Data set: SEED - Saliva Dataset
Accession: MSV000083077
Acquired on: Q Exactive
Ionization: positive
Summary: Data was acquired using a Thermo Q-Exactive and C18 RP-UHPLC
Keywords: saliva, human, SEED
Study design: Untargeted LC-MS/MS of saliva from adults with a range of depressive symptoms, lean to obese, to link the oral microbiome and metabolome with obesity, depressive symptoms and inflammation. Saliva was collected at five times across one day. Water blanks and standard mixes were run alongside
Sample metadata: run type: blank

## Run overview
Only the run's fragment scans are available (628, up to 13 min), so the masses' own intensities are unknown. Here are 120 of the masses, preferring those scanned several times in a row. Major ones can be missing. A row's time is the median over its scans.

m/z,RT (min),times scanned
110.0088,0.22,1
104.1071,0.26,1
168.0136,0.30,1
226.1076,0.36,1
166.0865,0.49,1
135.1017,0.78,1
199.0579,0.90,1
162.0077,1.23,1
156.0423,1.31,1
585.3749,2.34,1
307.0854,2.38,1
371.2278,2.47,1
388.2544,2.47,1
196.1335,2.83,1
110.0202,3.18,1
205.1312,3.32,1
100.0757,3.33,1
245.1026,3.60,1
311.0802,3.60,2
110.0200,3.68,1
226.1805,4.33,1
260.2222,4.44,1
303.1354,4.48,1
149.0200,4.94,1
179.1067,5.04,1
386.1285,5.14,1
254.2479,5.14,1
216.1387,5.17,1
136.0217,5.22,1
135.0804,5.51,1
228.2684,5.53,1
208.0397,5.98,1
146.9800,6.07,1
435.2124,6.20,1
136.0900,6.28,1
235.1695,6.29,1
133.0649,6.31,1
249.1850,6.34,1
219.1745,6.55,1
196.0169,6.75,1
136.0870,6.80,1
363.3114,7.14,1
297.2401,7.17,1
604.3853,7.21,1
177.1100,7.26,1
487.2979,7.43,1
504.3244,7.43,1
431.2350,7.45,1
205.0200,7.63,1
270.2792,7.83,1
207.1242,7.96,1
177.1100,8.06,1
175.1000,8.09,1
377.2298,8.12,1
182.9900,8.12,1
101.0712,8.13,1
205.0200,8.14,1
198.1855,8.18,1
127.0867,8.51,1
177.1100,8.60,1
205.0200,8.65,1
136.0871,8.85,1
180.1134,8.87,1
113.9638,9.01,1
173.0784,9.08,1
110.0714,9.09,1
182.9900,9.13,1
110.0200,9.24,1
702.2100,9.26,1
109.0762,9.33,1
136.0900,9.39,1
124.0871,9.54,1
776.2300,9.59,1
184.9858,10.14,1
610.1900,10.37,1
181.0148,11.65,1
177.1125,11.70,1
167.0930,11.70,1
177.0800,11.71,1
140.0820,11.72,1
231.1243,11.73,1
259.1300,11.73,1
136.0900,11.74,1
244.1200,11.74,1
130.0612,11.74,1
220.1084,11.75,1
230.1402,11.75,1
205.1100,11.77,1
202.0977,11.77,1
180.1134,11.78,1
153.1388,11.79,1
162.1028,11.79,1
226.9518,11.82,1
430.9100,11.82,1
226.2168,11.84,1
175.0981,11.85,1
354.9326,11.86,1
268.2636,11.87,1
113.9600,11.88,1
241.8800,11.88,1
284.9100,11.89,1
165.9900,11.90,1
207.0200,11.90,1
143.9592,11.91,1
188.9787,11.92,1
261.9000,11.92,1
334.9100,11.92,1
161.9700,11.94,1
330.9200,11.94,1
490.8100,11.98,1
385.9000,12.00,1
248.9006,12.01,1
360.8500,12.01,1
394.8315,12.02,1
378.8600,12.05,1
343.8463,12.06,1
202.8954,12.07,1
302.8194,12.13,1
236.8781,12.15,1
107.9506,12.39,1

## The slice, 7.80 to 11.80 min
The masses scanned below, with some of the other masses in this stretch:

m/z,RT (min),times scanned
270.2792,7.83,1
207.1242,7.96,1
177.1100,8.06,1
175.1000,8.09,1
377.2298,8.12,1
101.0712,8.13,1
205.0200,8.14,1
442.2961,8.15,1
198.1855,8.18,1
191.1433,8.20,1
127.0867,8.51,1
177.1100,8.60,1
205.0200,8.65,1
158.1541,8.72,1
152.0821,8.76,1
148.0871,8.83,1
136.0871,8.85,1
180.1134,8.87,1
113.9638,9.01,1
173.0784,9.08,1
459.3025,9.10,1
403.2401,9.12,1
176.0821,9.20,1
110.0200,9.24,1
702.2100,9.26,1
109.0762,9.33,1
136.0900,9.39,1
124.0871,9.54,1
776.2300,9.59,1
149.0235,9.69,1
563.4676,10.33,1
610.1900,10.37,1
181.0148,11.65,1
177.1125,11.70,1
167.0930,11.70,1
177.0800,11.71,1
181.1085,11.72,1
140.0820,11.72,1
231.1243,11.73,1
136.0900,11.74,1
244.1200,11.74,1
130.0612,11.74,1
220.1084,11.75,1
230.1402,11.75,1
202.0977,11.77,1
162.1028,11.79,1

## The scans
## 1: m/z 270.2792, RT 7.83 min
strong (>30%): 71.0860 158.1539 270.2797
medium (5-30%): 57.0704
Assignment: Ion C17H36NO+, likely [M+H]+ of C17H35NO; structure open.
Chance of each structure for C17H35NO [M+H]+:
- N,N-bis(2-ethylhexyl)formamide, CCCCC(CC)CN(C=O)CC(CC)CCCC: 0.28
- N,N-dioctylformamide, CCCCCCCCN(C=O)CCCCCCCC: 0.06
- N-octylnonanamide, CCCCCCCCNC(=O)CCCCCCCC: 0.04
- not listed: 0.62
Peak formulas, by exact mass:
- 270.2797 C17H36NO+ precursor
- 158.1539 C9H20NO+ (C8H16 lost)
- 71.0860 C5H11+ (C12H25NO lost)
- 57.0704 C4H9+

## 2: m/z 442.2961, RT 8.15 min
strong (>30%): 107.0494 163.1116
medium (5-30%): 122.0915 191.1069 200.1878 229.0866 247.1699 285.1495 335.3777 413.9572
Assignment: Ion C27H40NO4+, likely [M+NH4]+ of C27H36O4; structure open. Class: Benzene and substituted derivatives.
Peak formulas, by exact mass:
- 285.1495 C18H21O3+ (C9H19NO lost)
- 247.1699 C16H23O2+ (C11H17NO2 lost)
- 229.0866 C14H13O3+
- 191.1069 C12H15O2+
- 163.1116 C11H15O+
- 107.0494 C7H7O+

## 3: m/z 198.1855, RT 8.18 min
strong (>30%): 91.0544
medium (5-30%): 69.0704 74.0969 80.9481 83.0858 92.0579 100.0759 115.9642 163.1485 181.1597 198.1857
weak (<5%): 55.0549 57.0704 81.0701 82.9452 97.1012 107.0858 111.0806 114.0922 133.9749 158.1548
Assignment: Composition C12H24NO+; not identified further.
Peak formulas, by exact mass:
- 198.1857 C12H24NO+ precursor
- 181.1597 C12H21O+ (NH3 lost)
- 163.1485 C12H19+ (H2O + NH3 lost)
- 158.1548 C9H20NO+ (C3H4 lost)
- 100.0759 C5H10NO+ (C7H14 lost)
- 97.1012 C7H13+ (C5H11NO lost)
- 91.0544 C7H7+
- 83.0858 C6H11+ (C6H13NO lost)
- 81.0701 C6H9+ (C6H15NO lost)
- 74.0969 C4H12N+ (C8H12O lost)
- 69.0704 C5H9+ (C7H15NO lost)
- 57.0704 C4H9+ (C8H15NO lost)

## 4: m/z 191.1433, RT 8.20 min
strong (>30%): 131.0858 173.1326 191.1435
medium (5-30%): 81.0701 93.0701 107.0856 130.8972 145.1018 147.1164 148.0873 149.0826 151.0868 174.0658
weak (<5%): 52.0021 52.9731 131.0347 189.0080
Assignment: Composition C13H19O+; not identified further.
Peak formulas, by exact mass:
- 191.1435 C13H19O+ precursor
- 173.1326 C13H17+ (H2O lost)
- 147.1164 C11H15+ (C2H4O lost)
- 145.1018 C11H13+ (C2H6O lost)
- 131.0858 C10H11+ (C3H8O lost)
- 107.0856 C8H11+ (C5H8O lost)
- 93.0701 C7H9+ (C6H10O lost)
- 81.0701 C6H9+ (C7H10O lost)

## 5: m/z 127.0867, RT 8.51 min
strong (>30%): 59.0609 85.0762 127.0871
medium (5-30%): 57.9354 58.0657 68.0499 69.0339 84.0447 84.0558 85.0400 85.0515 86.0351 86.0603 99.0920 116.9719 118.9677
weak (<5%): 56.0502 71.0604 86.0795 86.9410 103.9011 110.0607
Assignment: Ion C6H11N2O+, likely [M+H]+ of C6H10N2O; structure open.
Chance of each structure for C6H10N2O [M+H]+:
- 2,4-dimethyl-4,5-dihydro-1H-pyrimidin-6-one, CC1=NC(C)CC(=O)N1: 0.45
- 2-methyl-1,4,5,6-tetrahydro-1,3-diazepin-7-one, CC1=NCCCC(=O)N1: 0.06
- not listed: 0.49
Peak formulas, by exact mass:
- 127.0871 C6H11N2O+ precursor
- 110.0607 C6H8NO+ (NH3 lost)
- 99.0920 C5H11N2+ (CO lost)
- 86.0603 C4H8NO+ (C2H3N lost)
- 85.0762 C4H9N2+ (C2H2O lost)
- 85.0400 C3H5N2O+ (C3H6 lost)
- 84.0447 C4H6NO+ (C2H5N lost)
- 69.0339 C4H5O+ (C2H6N2 lost)
- 68.0499 C4H6N+ (C2H5NO lost)
- 59.0609 C2H7N2+ (C4H4O lost)
- 58.0657 C3H8N+ (C3H3NO lost)
- 56.0502 C3H6N+ (C3H5NO lost)

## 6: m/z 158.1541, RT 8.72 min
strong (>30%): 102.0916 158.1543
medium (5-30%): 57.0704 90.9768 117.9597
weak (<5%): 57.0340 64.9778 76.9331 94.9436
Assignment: Ion C9H20NO+, likely [M+H]+ of C9H19NO; structure open.
Peak formulas, by exact mass:
- 158.1543 C9H20NO+ precursor
- 102.0916 C5H12NO+ (C4H8 lost)
- 57.0704 C4H9+ (C5H11NO lost)

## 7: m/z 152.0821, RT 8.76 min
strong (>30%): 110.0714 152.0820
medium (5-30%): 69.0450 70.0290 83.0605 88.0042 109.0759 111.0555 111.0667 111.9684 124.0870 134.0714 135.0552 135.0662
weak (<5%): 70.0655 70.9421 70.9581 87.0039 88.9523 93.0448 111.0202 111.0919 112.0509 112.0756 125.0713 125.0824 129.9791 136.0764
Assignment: Composition C7H10N3O+; not identified further.
Peak formulas, by exact mass:
- 152.0820 C7H10N3O+ precursor
- 135.0552 C7H7N2O+ (NH3 lost)
- 134.0714 C7H8N3+ (H2O lost)
- 124.0870 C6H10N3+ (CO lost)
- 112.0756 C6H10NO+ (CN2 lost)
- 112.0509 C4H6N3O+ (C3H4 lost)
- 111.0555 C5H7N2O+ (C2H3N lost)
- 110.0714 C5H8N3+ (C2H2O lost)
- 109.0759 C6H9N2+ (HNCO lost)
- 93.0448 C5H5N2+ (C2H5NO lost)
- 83.0605 C4H7N2+ (C3H3NO lost)
- 70.0655 C4H8N+ (C3H2N2O lost)
- 70.0290 C3H4NO+ (C4H6N2 lost)
- 69.0450 C3H5N2+ (C4H5NO lost)

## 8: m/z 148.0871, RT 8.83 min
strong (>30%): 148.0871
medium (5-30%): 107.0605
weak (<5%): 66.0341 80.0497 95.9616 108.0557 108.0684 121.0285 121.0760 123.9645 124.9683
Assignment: Composition C8H10N3+; not identified further.
Peak formulas, by exact mass:
- 148.0871 C8H10N3+ precursor
- 121.0760 C7H9N2+ (HCN lost)
- 108.0684 C6H8N2+•
- 108.0557 C5H6N3+ (C3H4 lost)
- 107.0605 C6H7N2+ (C2H3N lost)
- 80.0497 C5H6N+ (C3H4N2 lost)
- 66.0341 C4H4N+ (C4H6N2 lost)

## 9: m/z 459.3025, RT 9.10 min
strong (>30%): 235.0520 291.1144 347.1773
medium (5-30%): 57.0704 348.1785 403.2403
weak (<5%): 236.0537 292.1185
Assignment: Ion C28H44O3P+, likely [M+H]+ of C28H43O3P; structure open.
Chance of each structure for C28H43O3P [M+H]+:
- bis(2,4-ditert-butylphenyl) hydrogen phosphite, CC(C)(C)c1ccc(OP(O)Oc2ccc(C(C)(C)C)cc2C(C)(C)C)c(C(C)(C)C)c1: 0.49
- bis(3,5-ditert-butylphenyl) hydrogen phosphite, CC(C)(C)c1cc(OP(O)Oc2cc(C(C)(C)C)cc(C(C)(C)C)c2)cc(C(C)(C)C)c1: 0.03
- bis(3,4-ditert-butylphenyl) hydrogen phosphite, CC(C)(C)c1ccc(OP(O)Oc2ccc(C(C)(C)C)c(C(C)(C)C)c2)cc1C(C)(C)C: 0.03
- not listed: 0.45
Peak formulas, by exact mass:
- 403.2403 C24H36O3P+ (C4H8 lost)
- 347.1773 C20H28O3P+ (C8H16 lost)
- 291.1144 C16H20O3P+ (C12H24 lost)
- 235.0520 C12H12O3P+
- 57.0704 C4H9+

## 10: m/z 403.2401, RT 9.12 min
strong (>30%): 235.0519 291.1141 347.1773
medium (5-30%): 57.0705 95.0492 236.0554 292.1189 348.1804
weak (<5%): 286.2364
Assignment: Ion C24H36O3P+, likely [M+H]+ of C24H35O3P; structure open.
Chance of each structure for C24H35O3P [M+H]+:
- CC(C)(C)c1ccc(OP(O)Oc2ccc(C(C)(C)C)cc2C(C)(C)C)cc1: 0.12
- CC(C)(C)c1ccc(OP(O)Oc2ccccc2C(C)(C)C)c(C(C)(C)C)c1: 0.09
- CCCCOP(Oc1ccc(C(C)(C)C)cc1)Oc1ccc(C(C)(C)C)cc1 (in silico): 0.04
- not listed: 0.75
Peak formulas, by exact mass:
- 347.1773 C20H28O3P+ (C4H8 lost)
- 291.1141 C16H20O3P+ (C8H16 lost)
- 235.0519 C12H12O3P+ (C12H24 lost)
- 57.0705 C4H9+

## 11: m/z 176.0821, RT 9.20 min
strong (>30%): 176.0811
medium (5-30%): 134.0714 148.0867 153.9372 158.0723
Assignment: Composition C9H10N3O+; not identified further.
Peak formulas, by exact mass:
- 176.0811 C9H10N3O+ precursor
- 158.0723 C9H8N3+ (H2O lost)
- 148.0867 C8H10N3+ (CO lost)
- 134.0714 C7H8N3+ (C2H2O lost)

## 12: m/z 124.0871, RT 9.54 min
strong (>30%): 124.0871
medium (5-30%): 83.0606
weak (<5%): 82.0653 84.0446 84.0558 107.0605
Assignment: Composition C6H10N3+; not identified further.
Peak formulas, by exact mass:
- 124.0871 C6H10N3+ precursor
- 107.0605 C6H7N2+ (NH3 lost)
- 84.0558 C3H6N3+ (C3H4 lost)
- 83.0606 C4H7N2+ (C2H3N lost)
- 82.0653 C5H8N+ (CH2N2 lost)

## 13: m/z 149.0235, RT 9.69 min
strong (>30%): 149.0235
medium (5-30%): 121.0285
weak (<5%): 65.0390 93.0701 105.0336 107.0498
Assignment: Composition C8H5O3+; not identified further.
Peak formulas, by exact mass:
- 149.0235 C8H5O3+ precursor
- 121.0285 C7H5O2+ (CO lost)
- 105.0336 C7H5O+ (CO2 lost)
- 65.0390 C5H5+ (C3O3 lost)

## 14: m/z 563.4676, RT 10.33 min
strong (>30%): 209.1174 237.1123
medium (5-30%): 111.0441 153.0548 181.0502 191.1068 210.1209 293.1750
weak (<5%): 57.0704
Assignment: Composition C35H63O5+; not identified further.
Peak formulas, by exact mass:
- 293.1750 C17H25O4+
- 237.1123 C13H17O4+
- 209.1174 C12H17O3+
- 191.1068 C12H15O2+
- 181.0502 C9H9O4+
- 153.0548 C8H9O3+
- 111.0441 C6H7O2+
- 57.0704 C4H9+

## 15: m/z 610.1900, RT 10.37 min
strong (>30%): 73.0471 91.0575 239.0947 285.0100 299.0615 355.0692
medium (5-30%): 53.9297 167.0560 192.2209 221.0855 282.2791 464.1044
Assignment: Reads as siloxane background ion.

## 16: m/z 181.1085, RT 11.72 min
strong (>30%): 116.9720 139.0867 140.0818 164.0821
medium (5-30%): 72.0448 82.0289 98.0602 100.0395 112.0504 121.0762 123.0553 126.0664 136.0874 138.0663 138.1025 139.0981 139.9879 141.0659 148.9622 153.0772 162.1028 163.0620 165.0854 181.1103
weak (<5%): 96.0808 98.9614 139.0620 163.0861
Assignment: Composition C8H13N4O+; not identified further.
Peak formulas, by exact mass:
- 181.1103 C8H13N4O+ precursor
- 164.0821 C8H10N3O+ (NH3 lost)
- 153.0772 C6H9N4O+ (C2H4 lost)
- 140.0818 C6H10N3O+ (C2H3N lost)
- 139.0981 C6H11N4+ (C2H2O lost)
- 139.0867 C7H11N2O+ (CH2N2 lost)
- 139.0620 C5H7N4O+ (C3H6 lost)
- 138.1025 C7H12N3+ (HNCO lost)
- 138.0663 C6H8N3O+ (C2H5N lost)
- 136.0874 C7H10N3+ (CH3NO lost)
- 126.0664 C5H8N3O+ (C3H5N lost)
- 123.0553 C6H7N2O+ (C2H6N2 lost)
- 121.0762 C7H9N2+ (CH4N2O lost)
- 112.0504 C4H6N3O+ (C4H7N lost)
- 98.0602 C5H8NO+ (C3H5N3 lost)
- 96.0808 C6H10N+ (C2H3N3O lost)
- 82.0289 C4H4NO+ (C4H9N3 lost)
- 72.0448 C3H6NO+ (C5H7N3 lost)

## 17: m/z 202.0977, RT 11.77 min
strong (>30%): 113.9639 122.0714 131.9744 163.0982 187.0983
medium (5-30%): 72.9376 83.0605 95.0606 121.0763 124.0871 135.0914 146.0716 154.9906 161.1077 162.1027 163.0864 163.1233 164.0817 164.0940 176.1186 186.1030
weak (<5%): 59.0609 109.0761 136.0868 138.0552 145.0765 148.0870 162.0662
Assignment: Ion formula probably C11H12N3O+. A better scan would help confirm this. Much of the strong signal is not assigned to this ion.

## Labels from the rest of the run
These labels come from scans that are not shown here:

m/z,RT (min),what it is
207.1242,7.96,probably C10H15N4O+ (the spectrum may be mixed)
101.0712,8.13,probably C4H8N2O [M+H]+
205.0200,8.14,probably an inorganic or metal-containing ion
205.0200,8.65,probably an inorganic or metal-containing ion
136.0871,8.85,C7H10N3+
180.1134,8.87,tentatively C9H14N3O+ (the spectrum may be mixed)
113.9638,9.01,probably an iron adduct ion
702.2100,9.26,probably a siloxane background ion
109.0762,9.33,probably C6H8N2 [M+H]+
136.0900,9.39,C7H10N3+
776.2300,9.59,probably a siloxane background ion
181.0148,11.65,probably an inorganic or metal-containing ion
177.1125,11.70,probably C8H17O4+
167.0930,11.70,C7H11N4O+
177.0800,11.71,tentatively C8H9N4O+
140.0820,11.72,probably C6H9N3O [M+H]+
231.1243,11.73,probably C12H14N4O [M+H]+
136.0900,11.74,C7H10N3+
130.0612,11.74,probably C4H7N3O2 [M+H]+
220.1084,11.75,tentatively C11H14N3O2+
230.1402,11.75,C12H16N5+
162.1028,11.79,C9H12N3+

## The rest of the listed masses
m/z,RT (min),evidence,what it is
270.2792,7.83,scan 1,probably C17H35NO [M+H]+
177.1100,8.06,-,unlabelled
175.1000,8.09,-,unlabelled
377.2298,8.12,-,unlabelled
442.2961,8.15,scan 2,probably C27H36O4 [M+NH4]+
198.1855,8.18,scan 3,C12H24NO+
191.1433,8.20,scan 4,C13H19O+
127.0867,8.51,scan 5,probably C6H10N2O [M+H]+
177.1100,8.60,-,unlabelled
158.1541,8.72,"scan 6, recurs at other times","probably C9H19NO [M+H]+ (perhaps background, or a peak's tail)"
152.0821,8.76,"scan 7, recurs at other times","C7H10N3O+ (perhaps background, or a peak's tail)"
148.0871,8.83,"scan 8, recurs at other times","C8H10N3+ (perhaps background, or a peak's tail)"
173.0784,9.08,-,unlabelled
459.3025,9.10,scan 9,probably C28H43O3P [M+H]+
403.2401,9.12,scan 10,probably C24H35O3P [M+H]+
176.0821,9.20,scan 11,C9H10N3O+
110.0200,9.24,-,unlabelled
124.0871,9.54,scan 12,C6H10N3+
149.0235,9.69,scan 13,C8H5O3+
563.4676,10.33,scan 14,C35H63O5+
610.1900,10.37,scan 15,probably a siloxane background ion
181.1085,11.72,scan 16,C8H13N4O+
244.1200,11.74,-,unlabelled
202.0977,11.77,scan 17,tentatively C11H12N3O+ (the spectrum may be mixed)